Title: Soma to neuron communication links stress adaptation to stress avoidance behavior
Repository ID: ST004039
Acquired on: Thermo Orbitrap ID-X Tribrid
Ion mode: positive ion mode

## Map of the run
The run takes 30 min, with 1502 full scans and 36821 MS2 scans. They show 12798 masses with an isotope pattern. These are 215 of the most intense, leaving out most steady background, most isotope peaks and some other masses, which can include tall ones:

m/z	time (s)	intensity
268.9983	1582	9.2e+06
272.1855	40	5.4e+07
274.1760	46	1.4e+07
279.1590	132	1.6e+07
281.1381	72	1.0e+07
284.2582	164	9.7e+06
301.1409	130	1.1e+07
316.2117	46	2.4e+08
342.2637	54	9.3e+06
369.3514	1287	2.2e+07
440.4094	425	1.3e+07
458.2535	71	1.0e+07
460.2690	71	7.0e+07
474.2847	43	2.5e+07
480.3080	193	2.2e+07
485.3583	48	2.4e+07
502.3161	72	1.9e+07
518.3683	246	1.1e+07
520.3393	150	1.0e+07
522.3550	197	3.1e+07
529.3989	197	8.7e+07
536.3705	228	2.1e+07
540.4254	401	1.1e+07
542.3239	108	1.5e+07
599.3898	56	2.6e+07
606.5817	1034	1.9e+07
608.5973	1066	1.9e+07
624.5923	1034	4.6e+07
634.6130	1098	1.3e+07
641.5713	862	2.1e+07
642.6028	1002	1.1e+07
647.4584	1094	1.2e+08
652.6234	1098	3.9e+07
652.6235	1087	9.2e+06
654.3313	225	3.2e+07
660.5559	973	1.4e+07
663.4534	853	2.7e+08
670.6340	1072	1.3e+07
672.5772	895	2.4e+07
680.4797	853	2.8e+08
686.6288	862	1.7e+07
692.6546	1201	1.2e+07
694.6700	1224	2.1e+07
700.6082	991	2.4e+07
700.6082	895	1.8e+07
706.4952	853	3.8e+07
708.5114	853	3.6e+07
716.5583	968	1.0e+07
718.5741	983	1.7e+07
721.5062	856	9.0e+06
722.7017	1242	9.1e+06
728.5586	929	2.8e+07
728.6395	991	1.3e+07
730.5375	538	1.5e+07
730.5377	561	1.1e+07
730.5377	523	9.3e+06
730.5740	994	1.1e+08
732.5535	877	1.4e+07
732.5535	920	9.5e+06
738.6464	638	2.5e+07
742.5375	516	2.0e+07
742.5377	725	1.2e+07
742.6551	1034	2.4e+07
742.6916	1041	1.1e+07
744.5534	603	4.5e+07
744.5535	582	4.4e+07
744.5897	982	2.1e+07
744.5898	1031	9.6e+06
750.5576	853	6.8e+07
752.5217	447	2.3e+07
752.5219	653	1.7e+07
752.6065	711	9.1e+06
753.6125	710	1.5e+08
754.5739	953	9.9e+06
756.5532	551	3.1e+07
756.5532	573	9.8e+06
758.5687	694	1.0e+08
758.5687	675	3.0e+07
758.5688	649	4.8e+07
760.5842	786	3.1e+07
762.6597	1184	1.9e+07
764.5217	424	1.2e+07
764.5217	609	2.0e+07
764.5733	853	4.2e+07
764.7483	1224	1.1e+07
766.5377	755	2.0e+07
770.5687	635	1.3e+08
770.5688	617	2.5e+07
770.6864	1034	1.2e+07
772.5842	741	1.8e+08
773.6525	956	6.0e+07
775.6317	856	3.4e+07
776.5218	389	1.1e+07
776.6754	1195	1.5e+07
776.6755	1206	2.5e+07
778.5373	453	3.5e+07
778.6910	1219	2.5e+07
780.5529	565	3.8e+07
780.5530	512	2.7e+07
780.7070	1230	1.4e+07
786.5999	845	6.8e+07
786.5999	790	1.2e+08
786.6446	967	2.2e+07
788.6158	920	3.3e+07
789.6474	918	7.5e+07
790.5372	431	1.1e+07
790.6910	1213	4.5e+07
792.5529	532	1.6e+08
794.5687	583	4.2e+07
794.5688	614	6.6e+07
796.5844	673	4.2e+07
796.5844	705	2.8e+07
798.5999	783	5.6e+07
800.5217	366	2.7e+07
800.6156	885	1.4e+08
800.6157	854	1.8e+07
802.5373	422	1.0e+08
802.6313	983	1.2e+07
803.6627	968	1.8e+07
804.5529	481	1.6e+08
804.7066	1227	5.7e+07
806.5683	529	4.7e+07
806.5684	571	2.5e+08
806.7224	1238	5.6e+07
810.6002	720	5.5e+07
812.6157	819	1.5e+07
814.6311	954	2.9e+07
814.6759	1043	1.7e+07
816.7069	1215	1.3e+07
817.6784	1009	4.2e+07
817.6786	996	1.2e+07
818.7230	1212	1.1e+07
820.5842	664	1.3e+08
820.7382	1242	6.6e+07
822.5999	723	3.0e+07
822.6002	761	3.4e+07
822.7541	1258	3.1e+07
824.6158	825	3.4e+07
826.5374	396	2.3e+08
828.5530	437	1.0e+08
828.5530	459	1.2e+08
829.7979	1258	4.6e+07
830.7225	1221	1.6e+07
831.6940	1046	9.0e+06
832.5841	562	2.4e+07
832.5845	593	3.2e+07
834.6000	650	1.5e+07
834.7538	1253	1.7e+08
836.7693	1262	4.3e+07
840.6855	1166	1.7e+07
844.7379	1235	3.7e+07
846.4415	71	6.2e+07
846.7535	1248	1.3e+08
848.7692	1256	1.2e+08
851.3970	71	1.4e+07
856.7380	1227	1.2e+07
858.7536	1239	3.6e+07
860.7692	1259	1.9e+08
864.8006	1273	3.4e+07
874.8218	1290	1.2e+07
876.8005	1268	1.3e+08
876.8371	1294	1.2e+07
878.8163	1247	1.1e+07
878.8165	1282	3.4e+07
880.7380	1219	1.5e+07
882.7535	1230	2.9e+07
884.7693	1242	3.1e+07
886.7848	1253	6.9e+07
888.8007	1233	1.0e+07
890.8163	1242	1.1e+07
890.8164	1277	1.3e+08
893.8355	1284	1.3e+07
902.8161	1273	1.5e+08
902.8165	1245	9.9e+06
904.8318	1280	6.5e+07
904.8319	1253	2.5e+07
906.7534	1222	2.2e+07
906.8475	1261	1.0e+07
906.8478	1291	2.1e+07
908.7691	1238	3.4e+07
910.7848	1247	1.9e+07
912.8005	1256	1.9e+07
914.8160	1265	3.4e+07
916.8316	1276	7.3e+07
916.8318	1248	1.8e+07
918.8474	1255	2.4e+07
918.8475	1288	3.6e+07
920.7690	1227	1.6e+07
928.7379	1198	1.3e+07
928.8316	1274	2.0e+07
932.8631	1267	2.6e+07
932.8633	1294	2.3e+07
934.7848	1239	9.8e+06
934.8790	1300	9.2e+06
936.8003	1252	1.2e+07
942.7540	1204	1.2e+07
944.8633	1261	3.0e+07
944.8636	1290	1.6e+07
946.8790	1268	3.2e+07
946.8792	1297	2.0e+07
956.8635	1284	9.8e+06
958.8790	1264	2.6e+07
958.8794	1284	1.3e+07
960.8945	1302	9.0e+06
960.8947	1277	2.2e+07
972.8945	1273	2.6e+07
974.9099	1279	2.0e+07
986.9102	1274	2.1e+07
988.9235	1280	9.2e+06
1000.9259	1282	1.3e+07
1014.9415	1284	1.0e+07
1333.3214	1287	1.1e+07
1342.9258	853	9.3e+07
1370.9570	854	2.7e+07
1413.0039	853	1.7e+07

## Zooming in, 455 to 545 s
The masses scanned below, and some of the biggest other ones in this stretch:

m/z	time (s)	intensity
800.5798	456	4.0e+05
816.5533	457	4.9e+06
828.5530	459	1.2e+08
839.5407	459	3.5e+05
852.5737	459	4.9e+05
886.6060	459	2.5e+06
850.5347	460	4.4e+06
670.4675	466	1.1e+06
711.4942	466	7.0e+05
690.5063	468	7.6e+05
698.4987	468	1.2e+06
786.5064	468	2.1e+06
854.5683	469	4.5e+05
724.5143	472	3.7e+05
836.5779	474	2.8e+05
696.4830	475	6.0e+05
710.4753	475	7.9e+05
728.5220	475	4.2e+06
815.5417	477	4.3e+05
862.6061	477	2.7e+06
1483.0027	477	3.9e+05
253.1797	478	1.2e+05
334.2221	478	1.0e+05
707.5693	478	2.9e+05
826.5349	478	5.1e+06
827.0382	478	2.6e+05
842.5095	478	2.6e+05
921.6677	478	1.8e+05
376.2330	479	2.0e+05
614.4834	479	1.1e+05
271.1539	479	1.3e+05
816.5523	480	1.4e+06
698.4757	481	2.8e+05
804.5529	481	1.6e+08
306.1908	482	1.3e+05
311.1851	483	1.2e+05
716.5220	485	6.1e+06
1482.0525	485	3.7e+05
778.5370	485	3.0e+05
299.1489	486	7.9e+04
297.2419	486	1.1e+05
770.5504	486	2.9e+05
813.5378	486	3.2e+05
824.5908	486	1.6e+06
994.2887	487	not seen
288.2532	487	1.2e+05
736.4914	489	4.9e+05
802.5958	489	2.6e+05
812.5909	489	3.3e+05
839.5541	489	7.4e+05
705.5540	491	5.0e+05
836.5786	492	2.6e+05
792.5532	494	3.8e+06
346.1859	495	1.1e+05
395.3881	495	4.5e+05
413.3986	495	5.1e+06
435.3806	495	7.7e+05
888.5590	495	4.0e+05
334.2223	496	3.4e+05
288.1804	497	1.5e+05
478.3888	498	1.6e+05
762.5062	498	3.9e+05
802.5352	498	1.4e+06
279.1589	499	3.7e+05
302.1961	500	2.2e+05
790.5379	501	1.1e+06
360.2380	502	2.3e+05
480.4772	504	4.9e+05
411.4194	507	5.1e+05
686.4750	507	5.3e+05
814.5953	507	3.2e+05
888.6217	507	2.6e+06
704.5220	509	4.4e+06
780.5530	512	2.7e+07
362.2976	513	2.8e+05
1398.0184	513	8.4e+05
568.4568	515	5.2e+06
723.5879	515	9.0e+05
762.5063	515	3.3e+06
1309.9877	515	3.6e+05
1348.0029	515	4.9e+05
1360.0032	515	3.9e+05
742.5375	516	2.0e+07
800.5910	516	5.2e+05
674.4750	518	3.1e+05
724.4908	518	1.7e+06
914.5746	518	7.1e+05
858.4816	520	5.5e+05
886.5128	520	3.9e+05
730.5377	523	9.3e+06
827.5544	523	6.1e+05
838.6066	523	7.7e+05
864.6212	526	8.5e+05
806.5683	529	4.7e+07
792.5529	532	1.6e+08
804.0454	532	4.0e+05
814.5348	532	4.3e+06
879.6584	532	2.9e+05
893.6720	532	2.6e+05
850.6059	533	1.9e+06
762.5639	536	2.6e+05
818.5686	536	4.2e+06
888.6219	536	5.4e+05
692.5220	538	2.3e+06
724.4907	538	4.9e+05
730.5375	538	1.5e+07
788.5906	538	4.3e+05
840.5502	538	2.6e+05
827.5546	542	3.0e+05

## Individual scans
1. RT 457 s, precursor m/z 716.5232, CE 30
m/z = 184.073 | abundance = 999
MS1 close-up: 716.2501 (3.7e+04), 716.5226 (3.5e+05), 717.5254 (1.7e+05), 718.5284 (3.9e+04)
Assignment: Ion formula C39H75NO8P+; adduct and structure open. Likely class: Glycerophospholipids.
Peak formulas, by exact mass:
- 184.073 C5H15NO4P+

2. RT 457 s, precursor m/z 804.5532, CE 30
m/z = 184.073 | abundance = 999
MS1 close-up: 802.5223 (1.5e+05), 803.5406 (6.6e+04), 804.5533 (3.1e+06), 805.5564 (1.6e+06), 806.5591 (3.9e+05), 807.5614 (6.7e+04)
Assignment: [M+H]+ of PC 38:7, C46H78NO8P.
Peak formulas, by exact mass:
- 184.073 C5H15NO4P+

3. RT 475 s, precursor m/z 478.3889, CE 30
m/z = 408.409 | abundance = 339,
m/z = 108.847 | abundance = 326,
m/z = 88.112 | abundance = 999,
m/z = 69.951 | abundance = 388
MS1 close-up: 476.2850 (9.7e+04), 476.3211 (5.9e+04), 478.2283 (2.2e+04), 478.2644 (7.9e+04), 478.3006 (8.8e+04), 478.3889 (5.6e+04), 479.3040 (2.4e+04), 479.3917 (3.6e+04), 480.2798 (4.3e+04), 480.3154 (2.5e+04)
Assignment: Best ion formula, uncertain: C29H52NO4+. Some main peaks are unassigned, so the spectrum may be mixed. The spectrum may be mixed.

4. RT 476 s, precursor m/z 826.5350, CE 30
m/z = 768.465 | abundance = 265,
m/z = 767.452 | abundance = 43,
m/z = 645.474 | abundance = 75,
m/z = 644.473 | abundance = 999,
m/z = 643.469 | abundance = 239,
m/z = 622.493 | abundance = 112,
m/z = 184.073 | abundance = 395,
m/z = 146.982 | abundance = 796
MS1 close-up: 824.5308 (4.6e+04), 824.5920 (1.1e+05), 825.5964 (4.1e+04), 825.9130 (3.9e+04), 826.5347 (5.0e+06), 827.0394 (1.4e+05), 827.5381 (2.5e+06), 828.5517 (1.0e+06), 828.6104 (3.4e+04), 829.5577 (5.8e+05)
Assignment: This mass peaks at the same time as that of scan 2, and together they fit one molecule, C46H78NO8P, as [M+H]+ there and [M+Na]+ here. That would make the ion C46H78NNaO8P+.
Peak formulas, by exact mass:
- 146.982 C2H5NaO4P+

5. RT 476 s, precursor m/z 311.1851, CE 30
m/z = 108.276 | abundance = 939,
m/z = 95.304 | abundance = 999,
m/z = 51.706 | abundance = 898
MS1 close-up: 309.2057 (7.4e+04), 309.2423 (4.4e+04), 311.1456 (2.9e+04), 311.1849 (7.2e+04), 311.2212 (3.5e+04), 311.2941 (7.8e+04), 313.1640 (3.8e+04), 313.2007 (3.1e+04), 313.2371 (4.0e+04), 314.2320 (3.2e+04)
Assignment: Best ion formula, uncertain: C17H27O5+. Another ion of the same compound would help confirm this. Some main peaks are unassigned, so the spectrum may be mixed. The spectrum may be mixed.

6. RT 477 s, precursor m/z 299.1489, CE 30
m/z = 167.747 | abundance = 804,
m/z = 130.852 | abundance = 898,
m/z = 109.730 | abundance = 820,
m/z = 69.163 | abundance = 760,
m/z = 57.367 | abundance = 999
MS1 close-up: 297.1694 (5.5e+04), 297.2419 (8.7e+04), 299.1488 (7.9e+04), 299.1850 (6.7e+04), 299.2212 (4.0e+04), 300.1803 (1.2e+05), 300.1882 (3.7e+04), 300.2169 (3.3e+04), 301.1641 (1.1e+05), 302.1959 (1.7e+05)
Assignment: Best ion formula, uncertain: C15H23O6+. Another ion of the same compound would help confirm this. Some main peaks are unassigned, so the spectrum may be mixed. The spectrum may be mixed.

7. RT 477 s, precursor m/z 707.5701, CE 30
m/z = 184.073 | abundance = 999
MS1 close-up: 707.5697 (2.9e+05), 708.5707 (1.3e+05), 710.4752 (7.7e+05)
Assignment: Best ion formula, uncertain: C38H80N2O7P+.
Peak formulas, by exact mass:
- 184.073 C5H15NO4P+

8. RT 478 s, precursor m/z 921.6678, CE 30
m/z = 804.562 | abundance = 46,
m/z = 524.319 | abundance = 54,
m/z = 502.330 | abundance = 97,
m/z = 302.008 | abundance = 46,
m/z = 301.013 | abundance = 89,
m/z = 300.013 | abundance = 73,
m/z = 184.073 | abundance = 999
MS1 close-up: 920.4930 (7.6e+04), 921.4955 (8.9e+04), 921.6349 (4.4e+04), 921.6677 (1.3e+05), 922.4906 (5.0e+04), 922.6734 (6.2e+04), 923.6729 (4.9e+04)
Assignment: Probably PC 44:7;O, C52H90NO9P, as [M+NH4]+. The spectrum may be mixed.
Peak formulas, by exact mass:
- 502.330 C33H44NO3+
- 184.073 C5H15NO4P+

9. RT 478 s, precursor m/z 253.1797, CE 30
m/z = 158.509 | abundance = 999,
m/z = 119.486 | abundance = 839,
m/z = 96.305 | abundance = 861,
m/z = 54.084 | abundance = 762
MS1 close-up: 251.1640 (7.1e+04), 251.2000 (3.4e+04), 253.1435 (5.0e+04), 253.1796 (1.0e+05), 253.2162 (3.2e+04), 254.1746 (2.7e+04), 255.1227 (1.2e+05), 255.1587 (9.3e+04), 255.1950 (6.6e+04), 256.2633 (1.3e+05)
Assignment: Ion formula C15H25O3+; adduct and structure open. A better scan would help confirm this. Some main peaks are unassigned, so the spectrum may be mixed.

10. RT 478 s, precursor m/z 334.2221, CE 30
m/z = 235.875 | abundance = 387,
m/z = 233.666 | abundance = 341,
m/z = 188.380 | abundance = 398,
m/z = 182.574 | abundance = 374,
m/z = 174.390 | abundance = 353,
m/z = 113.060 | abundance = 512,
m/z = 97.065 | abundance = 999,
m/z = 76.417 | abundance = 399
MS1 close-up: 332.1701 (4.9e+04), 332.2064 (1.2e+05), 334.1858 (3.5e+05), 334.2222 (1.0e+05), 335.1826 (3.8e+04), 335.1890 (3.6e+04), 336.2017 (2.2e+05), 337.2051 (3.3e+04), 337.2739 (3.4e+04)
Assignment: Ion formula C16H32NO6+; adduct and structure open. Some main peaks are unassigned, so the spectrum may be mixed. The spectrum may be mixed.

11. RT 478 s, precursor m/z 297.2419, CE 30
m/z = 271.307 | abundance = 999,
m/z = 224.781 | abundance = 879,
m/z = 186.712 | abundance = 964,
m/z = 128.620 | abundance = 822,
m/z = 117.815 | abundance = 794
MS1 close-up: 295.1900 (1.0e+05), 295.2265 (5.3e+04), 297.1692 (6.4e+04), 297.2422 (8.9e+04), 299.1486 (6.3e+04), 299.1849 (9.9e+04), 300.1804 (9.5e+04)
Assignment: Best ion formula, uncertain: C18H33O3+. A better scan would help confirm this. Some main peaks are unassigned, so the spectrum may be mixed.

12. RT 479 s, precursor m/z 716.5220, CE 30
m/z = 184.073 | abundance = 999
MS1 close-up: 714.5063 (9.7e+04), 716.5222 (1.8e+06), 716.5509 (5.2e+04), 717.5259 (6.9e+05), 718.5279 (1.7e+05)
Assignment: Likely formula C39H74NO8P ([M+H]+, ion C39H75NO8P+). Likely class: Glycerophospholipids.
Peak formulas, by exact mass:
- 184.073 C5H15NO4P+

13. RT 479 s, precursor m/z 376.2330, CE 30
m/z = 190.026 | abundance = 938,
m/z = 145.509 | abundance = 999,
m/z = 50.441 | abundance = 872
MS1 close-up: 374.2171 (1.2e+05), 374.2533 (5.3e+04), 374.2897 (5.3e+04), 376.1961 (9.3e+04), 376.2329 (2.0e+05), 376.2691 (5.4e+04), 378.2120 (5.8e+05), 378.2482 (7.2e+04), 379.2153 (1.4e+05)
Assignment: Best ion formula, uncertain: C18H34NO7+. A better scan would help confirm this. Some main peaks are unassigned, so the spectrum may be mixed.

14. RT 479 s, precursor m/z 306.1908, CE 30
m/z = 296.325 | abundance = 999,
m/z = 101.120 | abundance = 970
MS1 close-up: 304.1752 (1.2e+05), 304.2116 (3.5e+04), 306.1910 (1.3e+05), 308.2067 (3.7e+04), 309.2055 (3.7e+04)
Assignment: Ion formula C14H28NO6+; adduct and structure open. A better scan would help confirm this. Some main peaks are unassigned, so the spectrum may be mixed.

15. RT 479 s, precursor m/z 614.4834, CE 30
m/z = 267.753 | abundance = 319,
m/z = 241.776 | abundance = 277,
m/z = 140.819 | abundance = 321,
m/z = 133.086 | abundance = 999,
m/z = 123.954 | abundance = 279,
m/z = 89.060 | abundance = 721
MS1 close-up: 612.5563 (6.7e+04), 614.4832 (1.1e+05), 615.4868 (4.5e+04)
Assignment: Best ion formula, uncertain: C31H68NO10+.
Peak formulas, by exact mass:
- 133.086 C6H13O3+
- 89.060 C4H9O2+
Candidates for C31H64O10 [M+NH4]+, with the chance of each:
- CCCCCCCCCCCCCOCCOCCOCCOCCOCCOCCOCCOCCOCCO (0.16)
- none of these (0.84)

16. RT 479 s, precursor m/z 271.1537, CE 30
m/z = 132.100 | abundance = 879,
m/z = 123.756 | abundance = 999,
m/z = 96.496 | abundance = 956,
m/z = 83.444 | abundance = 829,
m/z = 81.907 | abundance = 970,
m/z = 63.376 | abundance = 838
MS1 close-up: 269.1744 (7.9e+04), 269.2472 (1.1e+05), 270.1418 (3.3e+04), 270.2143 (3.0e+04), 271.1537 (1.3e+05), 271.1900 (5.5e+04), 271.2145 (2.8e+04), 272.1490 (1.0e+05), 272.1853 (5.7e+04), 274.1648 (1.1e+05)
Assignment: Best ion formula, uncertain: C14H23O5+. Another ion of the same compound would help confirm this. Some main peaks are unassigned, so the spectrum may be mixed.

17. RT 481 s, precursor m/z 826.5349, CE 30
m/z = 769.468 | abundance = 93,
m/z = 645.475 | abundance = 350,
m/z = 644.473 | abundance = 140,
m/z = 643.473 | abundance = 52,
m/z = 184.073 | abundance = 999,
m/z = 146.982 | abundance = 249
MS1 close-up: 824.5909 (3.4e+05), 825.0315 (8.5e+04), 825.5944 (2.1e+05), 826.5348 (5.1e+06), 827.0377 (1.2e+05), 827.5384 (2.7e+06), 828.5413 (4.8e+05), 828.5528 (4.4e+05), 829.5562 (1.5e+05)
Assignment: This mass peaks at the same time as that of scan 2, and the two masses fit one molecule, C46H78NO8P, as [M+H]+ there and [M+Na]+ here. The ion is then C46H78NNaO8P+.
Peak formulas, by exact mass:
- 146.982 C2H5NaO4P+

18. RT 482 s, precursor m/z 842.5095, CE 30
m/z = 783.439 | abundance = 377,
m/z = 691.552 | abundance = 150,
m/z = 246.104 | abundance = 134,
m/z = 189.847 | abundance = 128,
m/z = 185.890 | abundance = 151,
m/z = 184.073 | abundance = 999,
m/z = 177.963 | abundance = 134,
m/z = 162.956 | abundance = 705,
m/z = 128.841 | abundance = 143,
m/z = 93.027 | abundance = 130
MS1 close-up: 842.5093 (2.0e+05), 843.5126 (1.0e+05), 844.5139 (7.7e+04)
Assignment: This mass peaks at the same time as that of scan 2, and the two masses fit one molecule, C46H78NO8P, as [M+H]+ there and [M+K]+ here. [M+K]+ of PC 38:7, C46H78NO8P. Another ion of the same compound would help confirm this.
Peak formulas, by exact mass:
- 691.552 C45H73NO4+•
- 162.956 C2H5KO4P+

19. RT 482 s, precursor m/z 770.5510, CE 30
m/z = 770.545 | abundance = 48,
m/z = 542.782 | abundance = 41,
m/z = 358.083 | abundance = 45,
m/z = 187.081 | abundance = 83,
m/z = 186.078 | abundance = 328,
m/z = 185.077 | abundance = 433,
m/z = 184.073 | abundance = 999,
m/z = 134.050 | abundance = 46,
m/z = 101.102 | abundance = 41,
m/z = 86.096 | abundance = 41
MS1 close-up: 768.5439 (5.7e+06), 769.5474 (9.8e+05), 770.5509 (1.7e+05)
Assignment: A weak lead: PC 34:5, C42H74NO8P, [M+NH4]+. What was isolated is the M+1 isotope of that ion.

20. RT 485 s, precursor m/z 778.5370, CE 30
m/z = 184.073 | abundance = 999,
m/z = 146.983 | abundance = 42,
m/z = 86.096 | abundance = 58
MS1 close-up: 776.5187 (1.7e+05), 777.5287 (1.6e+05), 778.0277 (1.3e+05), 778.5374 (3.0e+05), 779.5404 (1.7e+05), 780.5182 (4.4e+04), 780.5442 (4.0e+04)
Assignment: Likely formula C44H76NO8P ([M+H]+, ion C44H77NO8P+). Likely class: Glycerophospholipids.
Peak formulas, by exact mass:
- 184.073 C5H15NO4P+
- 86.096 C5H12N+

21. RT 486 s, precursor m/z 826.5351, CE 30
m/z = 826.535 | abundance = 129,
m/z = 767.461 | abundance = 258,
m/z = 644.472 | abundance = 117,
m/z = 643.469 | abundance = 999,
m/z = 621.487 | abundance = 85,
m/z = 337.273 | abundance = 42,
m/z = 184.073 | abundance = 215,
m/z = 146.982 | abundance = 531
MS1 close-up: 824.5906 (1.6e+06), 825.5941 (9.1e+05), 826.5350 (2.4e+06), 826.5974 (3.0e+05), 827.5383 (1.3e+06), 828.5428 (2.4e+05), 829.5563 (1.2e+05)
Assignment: This mass peaks at the same time as that of scan 2, and together they fit one molecule, C46H78NO8P, as [M+H]+ there and [M+Na]+ here. That would make the ion C46H78NNaO8P+.
Peak formulas, by exact mass:
- 826.535 C46H78NNaO8P+ precursor
- 767.461 C43H69NaO8P+ (C3H9N lost)
- 621.487 C41H65O4+
- 337.273 C21H37O3+
- 146.982 C2H5NaO4P+

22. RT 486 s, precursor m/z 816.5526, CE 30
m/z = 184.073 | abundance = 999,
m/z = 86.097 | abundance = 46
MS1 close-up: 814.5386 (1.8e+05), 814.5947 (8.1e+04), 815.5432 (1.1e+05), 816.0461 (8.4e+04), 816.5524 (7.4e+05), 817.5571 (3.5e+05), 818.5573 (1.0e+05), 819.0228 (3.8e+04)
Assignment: Ion formula C47H79NO8P+; adduct and structure open.
Peak formulas, by exact mass:
- 184.073 C5H15NO4P+
- 86.097 C5H12N+

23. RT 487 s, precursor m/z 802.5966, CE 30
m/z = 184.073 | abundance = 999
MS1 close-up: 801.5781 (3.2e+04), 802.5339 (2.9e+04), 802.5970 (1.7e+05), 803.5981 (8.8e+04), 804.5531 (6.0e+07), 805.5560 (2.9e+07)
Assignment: [M+H]+ of PC 36:2;O, C44H84NO9P.
Peak formulas, by exact mass:
- 184.073 C5H15NO4P+

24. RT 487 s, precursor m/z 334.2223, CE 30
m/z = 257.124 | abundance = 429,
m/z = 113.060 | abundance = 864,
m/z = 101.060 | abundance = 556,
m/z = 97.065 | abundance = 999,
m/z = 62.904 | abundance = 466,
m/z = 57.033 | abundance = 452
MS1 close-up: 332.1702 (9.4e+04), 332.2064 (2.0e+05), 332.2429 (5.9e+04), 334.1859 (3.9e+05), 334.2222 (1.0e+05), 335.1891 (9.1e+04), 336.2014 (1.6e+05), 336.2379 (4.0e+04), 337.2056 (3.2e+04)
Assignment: Ion formula C16H32NO6+; adduct and structure open.
Peak formulas, by exact mass:
- 113.060 C6H9O2+
- 101.060 C5H9O2+
- 97.065 C6H9O+
- 57.033 C3H5O+

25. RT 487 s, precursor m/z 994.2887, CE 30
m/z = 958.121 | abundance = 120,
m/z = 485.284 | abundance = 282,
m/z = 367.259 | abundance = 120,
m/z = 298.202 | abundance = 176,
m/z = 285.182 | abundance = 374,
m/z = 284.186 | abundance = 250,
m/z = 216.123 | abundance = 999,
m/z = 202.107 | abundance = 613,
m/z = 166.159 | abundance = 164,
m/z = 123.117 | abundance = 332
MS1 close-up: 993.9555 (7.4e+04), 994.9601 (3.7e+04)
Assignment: Fragments with one fitting formula: 166.159 C11H20N+, 123.117 C9H15+.

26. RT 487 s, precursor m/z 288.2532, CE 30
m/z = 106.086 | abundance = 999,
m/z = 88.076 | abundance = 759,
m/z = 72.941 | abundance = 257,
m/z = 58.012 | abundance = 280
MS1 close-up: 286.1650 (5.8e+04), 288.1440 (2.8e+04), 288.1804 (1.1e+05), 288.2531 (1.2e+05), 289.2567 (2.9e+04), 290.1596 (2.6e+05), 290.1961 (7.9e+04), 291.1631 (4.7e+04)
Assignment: Likely formula C16H33NO3 ([M+H]+, ion C16H34NO3+).
Peak formulas, by exact mass:
- 106.086 C4H12NO2+
- 88.076 C4H10NO+
Candidates for C16H33NO3 [M+H]+, with the chance of each:
- Lauryl diethanolamide, CCCCCCCCCCCC(=O)N(CCO)CCO (0.32)
- none of these (0.68)

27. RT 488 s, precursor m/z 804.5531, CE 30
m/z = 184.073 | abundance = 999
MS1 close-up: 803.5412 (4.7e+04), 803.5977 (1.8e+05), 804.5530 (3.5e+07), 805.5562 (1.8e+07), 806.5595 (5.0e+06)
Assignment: [M+H]+ of PC 38:7, C46H78NO8P.
Peak formulas, by exact mass:
- 184.073 C5H15NO4P+

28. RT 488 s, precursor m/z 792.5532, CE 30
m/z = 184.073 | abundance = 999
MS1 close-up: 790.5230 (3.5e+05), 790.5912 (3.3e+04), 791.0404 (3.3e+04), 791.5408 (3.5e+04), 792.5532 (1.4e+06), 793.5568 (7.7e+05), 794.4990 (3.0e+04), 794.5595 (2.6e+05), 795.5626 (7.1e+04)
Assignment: Best ion formula, uncertain: C45H79NO8P+.
Peak formulas, by exact mass:
- 184.073 C5H15NO4P+

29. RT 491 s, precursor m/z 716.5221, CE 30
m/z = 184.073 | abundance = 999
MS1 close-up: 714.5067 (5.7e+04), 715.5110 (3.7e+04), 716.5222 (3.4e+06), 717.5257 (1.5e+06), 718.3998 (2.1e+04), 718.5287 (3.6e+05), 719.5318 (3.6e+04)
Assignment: Likely formula C39H74NO8P ([M+H]+, ion C39H75NO8P+).
Peak formulas, by exact mass:
- 184.073 C5H15NO4P+

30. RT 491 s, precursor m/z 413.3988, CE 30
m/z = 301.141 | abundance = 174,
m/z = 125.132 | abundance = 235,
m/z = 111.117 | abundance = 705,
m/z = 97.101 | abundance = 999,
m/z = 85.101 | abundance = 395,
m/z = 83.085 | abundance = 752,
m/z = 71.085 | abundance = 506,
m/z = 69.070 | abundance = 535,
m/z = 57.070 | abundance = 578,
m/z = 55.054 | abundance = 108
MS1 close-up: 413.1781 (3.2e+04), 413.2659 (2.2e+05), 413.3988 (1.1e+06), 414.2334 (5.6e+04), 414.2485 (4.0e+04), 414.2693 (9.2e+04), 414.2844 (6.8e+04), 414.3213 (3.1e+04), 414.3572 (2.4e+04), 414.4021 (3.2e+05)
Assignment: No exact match. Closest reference: MG 22:0 ([M+H-H2O]+ 397.3676), shifted by +16.0313 (+CH4). (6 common, 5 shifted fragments) Ion formula C26H53O3+. The formula is firmer than the structure.
Peak formulas, by exact mass:
- 125.132 C9H17+
- 111.117 C8H15+
- 97.101 C7H13+
- 85.101 C6H13+
- 83.085 C6H11+
- 71.085 C5H11+
- 69.070 C5H9+
- 57.070 C4H9+
- 55.054 C4H7+

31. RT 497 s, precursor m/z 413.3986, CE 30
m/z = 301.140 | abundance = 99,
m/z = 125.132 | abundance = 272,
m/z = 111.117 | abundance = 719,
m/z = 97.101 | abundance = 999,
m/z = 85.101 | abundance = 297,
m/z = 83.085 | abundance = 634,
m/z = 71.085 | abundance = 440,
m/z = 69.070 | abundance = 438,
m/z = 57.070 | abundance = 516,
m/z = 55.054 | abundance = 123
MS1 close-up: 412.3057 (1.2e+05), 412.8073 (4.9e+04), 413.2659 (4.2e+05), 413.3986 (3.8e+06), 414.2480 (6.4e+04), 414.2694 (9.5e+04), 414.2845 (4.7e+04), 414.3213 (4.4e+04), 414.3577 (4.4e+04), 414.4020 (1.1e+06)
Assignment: Likely formula C26H52O3 ([M+H]+, ion C26H53O3+).
Peak formulas, by exact mass:
- 125.132 C9H17+
- 111.117 C8H15+
- 97.101 C7H13+
- 85.101 C6H13+
- 83.085 C6H11+
- 71.085 C5H11+
- 69.070 C5H9+
- 57.070 C4H9+
- 55.054 C4H7+

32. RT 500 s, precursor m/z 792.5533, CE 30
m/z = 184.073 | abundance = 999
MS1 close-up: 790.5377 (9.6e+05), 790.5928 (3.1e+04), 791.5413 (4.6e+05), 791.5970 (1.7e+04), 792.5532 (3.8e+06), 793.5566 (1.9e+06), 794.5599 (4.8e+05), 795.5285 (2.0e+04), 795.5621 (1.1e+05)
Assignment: Best ion formula, uncertain: C45H79NO8P+.
Peak formulas, by exact mass:
- 184.073 C5H15NO4P+

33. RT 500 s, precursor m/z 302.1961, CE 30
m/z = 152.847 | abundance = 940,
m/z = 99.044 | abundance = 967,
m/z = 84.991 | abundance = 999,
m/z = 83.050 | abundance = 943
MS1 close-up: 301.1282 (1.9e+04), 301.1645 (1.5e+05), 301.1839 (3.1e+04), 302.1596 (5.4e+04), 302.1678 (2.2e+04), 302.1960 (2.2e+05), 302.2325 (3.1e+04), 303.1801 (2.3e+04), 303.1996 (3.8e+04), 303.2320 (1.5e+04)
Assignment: Ion formula C15H28NO5+; adduct and structure open.
Peak formulas, by exact mass:
- 99.044 C5H7O2+
- 84.991 C3HO3+

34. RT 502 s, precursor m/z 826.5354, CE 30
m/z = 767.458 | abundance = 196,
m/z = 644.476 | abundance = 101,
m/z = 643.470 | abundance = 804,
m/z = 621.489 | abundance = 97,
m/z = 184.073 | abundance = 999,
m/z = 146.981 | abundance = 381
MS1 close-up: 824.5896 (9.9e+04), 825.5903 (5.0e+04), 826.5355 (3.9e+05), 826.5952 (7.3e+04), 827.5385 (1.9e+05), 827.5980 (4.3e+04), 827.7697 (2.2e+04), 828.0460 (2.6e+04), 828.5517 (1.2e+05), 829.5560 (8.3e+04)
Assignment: This mass peaks at the same time as that of scan 2, and together they fit one molecule, C46H78NO8P, as [M+H]+ there and [M+Na]+ here. So this ion is probably C46H78NNaO8P+.
Peak formulas, by exact mass:
- 146.981 C2H5NaO4P+

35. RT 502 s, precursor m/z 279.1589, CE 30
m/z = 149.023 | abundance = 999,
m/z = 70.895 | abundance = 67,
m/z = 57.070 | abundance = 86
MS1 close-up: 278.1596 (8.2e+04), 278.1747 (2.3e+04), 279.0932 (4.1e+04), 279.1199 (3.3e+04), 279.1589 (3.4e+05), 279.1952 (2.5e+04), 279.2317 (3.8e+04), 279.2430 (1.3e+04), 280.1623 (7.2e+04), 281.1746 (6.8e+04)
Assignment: Ion formula C16H23O4+; adduct and structure open. Likely class: Benzene and substituted derivatives.
Peak formulas, by exact mass:
- 149.023 C8H5O3+
- 57.070 C4H9+
Candidates for C16H22O4 [M+H]+, with the chance of each:
- Dibutyl phthalate, CCCCOC(=O)c1ccccc1C(=O)OCCCC (0.32)
- Diisobutyl phthalate, CC(C)COC(=O)c1ccccc1C(=O)OCC(C)C (0.10)
- Octyl hydrogen phthalate, CCCCCCCCOC(=O)c1ccccc1C(=O)O (0.07)
- none of these (0.51)

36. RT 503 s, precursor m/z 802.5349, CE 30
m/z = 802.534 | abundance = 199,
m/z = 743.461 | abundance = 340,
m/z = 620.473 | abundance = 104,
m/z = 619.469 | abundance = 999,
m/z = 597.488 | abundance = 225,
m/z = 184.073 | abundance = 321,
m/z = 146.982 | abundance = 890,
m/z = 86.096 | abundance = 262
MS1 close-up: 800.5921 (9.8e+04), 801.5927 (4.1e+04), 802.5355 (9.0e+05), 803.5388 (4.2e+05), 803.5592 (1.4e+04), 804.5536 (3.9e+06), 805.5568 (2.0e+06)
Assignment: Likely formula C44H78NO8P ([M+Na]+, ion C44H78NNaO8P+). Likely class: Glycerophospholipids.
Peak formulas, by exact mass:
- 802.534 C44H78NNaO8P+ precursor
- 743.461 C41H69NaO8P+ (C3H9N lost)
- 597.488 C39H65O4+
- 146.982 C2H5NaO4P+
- 86.096 C5H12N+

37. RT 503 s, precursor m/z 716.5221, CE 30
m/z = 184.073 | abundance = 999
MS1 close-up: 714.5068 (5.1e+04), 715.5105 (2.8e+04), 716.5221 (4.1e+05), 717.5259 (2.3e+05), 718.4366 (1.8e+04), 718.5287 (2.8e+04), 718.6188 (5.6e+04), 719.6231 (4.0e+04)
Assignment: Ion formula C39H75NO8P+; adduct and structure open.
Peak formulas, by exact mass:
- 184.073 C5H15NO4P+

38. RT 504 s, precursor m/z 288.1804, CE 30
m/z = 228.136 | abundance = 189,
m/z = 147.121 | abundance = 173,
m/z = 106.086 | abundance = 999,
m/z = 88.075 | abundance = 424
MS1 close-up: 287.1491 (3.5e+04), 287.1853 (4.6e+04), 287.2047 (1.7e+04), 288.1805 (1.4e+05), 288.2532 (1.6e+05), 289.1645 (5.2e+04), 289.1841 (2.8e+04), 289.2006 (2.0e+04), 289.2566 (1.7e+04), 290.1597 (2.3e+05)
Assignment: Ion formula C14H26NO5+; adduct and structure open.
Peak formulas, by exact mass:
- 106.086 C4H12NO2+
- 88.075 C4H10NO+

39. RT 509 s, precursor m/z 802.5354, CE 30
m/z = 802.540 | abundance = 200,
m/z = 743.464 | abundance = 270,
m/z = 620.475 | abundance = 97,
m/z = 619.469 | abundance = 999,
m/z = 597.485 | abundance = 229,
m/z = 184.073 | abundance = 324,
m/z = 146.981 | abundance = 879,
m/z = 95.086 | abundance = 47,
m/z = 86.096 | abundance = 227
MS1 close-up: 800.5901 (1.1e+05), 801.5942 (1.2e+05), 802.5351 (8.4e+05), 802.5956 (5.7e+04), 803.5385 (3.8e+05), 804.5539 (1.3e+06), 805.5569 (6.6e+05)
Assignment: Likely formula C44H78NO8P ([M+Na]+, ion C44H78NNaO8P+).
Peak formulas, by exact mass:
- 802.540 C44H78NNaO8P+ precursor
- 620.475 C35H68NNaO4P+
- 146.981 C2H5NaO4P+
- 95.086 C7H11+
- 86.096 C5H12N+

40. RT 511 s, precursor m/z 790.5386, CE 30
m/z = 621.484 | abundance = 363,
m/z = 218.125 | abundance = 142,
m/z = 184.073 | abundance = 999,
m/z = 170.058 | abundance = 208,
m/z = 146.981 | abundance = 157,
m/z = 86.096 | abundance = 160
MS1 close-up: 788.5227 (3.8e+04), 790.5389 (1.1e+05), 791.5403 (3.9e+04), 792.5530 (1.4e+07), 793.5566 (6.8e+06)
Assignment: Likely formula C45H76NO8P ([M+H]+, ion C45H77NO8P+).
Peak formulas, by exact mass:
- 621.484 C34H70O7P+
- 184.073 C5H15NO4P+
- 170.058 C4H13NO4P+
- 86.096 C5H12N+
Candidates for C45H76NO8P [M+H]+, with the chance of each:
- CCC=CCC=CCC=CCC=CCC=CCCCC(=O)OCC(COP(=O)(O)OCCN(C)C)OC(=O)CCCCCCCC=CCC=CCCCCC (0.20)
- CCC=CCC=CCC=CCC=CCC=CCCCC(=O)OC(COC(=O)CCCCCCCC=CCC=CCCCCC)COP(=O)(O)OCCN(C)C (0.18)
- none of these (0.62)

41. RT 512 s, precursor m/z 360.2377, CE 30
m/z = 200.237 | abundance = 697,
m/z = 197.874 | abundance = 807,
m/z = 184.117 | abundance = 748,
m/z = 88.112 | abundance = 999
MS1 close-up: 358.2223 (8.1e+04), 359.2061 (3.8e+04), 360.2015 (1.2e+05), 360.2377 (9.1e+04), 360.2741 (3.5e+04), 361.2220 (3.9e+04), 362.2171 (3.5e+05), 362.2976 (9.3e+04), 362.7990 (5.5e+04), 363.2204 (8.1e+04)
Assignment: Best ion formula, uncertain: C18H34NO6+. A better scan would help confirm this. The spectrum may be mixed.
Peak formulas, by exact mass:
- 200.237 C13H30N+
- 88.112 C5H14N+

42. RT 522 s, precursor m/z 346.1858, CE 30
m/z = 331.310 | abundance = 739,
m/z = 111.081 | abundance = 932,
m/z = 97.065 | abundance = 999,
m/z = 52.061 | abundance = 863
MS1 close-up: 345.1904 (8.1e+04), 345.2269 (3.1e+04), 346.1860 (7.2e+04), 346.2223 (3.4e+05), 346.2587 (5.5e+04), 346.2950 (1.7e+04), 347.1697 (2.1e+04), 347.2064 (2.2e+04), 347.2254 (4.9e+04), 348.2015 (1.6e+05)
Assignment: Best ion formula, uncertain: C16H28NO7+. The spectrum may be mixed.
Peak formulas, by exact mass:
- 111.081 C7H11O+
- 97.065 C6H9O+

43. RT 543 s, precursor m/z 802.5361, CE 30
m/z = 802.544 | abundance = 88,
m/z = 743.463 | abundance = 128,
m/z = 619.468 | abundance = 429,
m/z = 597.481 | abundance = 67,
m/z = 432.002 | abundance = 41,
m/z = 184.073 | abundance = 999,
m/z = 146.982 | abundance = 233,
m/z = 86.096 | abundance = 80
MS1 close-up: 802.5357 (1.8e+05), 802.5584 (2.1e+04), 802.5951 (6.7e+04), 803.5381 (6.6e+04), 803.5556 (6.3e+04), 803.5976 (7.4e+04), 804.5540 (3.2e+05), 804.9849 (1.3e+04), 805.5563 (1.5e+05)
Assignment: Best ion formula, uncertain: C44H78NNaO8P+.
Peak formulas, by exact mass:
- 146.982 C2H5NaO4P+
- 86.096 C5H12N+

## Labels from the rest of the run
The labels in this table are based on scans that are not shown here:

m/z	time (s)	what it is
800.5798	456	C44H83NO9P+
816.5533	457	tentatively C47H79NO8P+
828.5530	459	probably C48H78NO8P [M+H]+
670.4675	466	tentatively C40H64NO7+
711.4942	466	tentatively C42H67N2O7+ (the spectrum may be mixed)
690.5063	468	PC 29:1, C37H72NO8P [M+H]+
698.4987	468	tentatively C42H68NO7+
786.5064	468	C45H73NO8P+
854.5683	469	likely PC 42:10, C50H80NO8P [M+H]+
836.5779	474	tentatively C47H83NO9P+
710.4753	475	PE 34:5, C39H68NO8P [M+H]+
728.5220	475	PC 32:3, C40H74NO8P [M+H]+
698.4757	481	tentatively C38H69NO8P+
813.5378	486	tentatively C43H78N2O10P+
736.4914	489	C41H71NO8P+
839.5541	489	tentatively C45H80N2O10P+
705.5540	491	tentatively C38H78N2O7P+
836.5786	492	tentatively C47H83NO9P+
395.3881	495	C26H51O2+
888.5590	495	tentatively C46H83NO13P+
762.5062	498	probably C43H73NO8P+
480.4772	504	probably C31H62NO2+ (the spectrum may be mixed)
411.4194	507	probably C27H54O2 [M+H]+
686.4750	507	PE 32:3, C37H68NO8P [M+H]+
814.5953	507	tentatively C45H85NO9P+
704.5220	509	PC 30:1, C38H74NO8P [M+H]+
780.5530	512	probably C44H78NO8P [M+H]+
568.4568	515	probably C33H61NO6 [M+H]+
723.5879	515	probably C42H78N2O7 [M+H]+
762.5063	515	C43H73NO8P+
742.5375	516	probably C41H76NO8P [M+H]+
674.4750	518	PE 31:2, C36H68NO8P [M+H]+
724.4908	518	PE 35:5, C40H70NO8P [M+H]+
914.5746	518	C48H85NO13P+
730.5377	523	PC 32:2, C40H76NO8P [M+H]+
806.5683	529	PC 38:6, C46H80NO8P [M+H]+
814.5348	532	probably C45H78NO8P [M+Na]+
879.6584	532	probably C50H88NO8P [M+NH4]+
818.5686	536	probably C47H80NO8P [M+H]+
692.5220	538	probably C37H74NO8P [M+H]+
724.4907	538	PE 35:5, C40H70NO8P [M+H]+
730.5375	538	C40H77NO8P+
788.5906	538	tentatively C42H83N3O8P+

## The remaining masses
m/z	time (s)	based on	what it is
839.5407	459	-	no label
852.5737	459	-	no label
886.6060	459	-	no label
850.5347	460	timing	probably [M+Na]+ of the molecule that gives 828.5530 (C48H78NO8P)
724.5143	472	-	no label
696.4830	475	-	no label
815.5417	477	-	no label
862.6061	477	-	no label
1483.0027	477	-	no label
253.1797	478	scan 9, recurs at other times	probably C15H25O3+ (the spectrum may be mixed) (perhaps background, or a peak's tail)
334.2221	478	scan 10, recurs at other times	probably C16H32NO6+ (the spectrum may be mixed) (perhaps background, or a peak's tail)
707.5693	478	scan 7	tentatively C38H80N2O7P+
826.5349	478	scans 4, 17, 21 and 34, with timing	probably [M+Na]+ of the molecule that gives 804.5529 (PC 38:7)
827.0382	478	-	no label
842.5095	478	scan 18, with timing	probably [M+K]+ of the molecule that gives 804.5529 (PC 38:7)
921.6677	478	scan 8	likely PC 44:7;O, C52H90NO9P [M+NH4]+ (the spectrum may be mixed)
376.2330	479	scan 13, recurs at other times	tentatively C18H34NO7+ (the spectrum may be mixed) (perhaps background, or a peak's tail)
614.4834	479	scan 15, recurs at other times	tentatively C31H68NO10+ (perhaps background, or a peak's tail)
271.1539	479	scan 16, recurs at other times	tentatively C14H23O5+ (the spectrum may be mixed) (perhaps background, or a peak's tail)
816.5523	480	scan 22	C47H79NO8P+
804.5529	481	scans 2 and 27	PC 38:7, C46H78NO8P [M+H]+
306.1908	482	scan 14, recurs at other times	probably C14H28NO6+ (the spectrum may be mixed) (perhaps background, or a peak's tail)
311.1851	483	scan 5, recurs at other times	tentatively C17H27O5+ (the spectrum may be mixed) (perhaps background, or a peak's tail)
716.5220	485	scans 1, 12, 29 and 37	probably C39H74NO8P [M+H]+
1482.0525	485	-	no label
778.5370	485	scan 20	probably C44H76NO8P [M+H]+
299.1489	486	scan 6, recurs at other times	tentatively C15H23O6+ (the spectrum may be mixed) (perhaps background, or a peak's tail)
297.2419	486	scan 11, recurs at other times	tentatively C18H33O3+ (the spectrum may be mixed) (perhaps background, or a peak's tail)
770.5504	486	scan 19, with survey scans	probably an isotope peak of 766.5374
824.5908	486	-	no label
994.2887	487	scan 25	no label
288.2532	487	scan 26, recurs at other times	probably C16H33NO3 [M+H]+ (perhaps background, or a peak's tail)
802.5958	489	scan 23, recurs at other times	PC 36:2;O, C44H84NO9P [M+H]+ (perhaps background, or a peak's tail)
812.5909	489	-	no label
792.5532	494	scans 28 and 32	tentatively C45H79NO8P+
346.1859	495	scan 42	tentatively C16H28NO7+ (the spectrum may be mixed)
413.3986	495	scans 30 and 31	probably C26H52O3 [M+H]+
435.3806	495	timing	probably [M+Na]+ of the molecule that gives 413.3986 (C26H52O3)
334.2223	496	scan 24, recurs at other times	C16H32NO6+ (perhaps background, or a peak's tail)
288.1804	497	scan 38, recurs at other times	C14H26NO5+ (perhaps background, or a peak's tail)
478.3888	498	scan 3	tentatively C29H52NO4+ (the spectrum may be mixed)
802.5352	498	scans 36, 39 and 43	probably C44H78NO8P [M+Na]+
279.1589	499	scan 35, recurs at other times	C16H23O4+ (perhaps background, or a peak's tail)
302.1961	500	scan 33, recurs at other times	C15H28NO5+ (perhaps background, or a peak's tail)
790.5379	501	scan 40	probably C45H76NO8P [M+H]+
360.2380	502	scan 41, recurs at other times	tentatively C18H34NO6+ (the spectrum may be mixed) (perhaps background, or a peak's tail)
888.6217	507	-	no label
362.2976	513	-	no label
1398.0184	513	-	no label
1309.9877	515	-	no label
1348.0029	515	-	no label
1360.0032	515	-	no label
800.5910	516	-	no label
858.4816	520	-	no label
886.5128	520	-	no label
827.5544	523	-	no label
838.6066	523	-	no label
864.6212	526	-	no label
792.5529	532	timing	probably [M+H]+ of the molecule that gives 814.5348 (C45H78NO8P)
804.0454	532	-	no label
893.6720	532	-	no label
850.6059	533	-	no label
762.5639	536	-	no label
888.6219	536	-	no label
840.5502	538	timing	probably [M+Na]+ of the molecule that gives 818.5686 (C47H80NO8P)
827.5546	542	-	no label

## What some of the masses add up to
- At 459 s, 2 masses probably come from one molecule, C48H78NO8P: 828.5530 [M+H]+ and 850.5347 [M+Na]+.
- At 481 s, 3 masses probably come from one molecule, PC 38:7 (C46H78NO8P): 804.5529 [M+H]+, 826.5349 [M+Na]+ and 842.5095 [M+K]+.
- At 495 s, 2 masses probably come from one molecule, C26H52O3: 413.3986 [M+H]+ and 435.3806 [M+Na]+.
- At 532 s, 2 masses probably come from one molecule, C45H78NO8P: 814.5348 [M+Na]+ and 792.5529 [M+H]+.
- At 536 s, 2 masses probably come from one molecule, C47H80NO8P: 818.5686 [M+H]+ and 840.5502 [M+Na]+.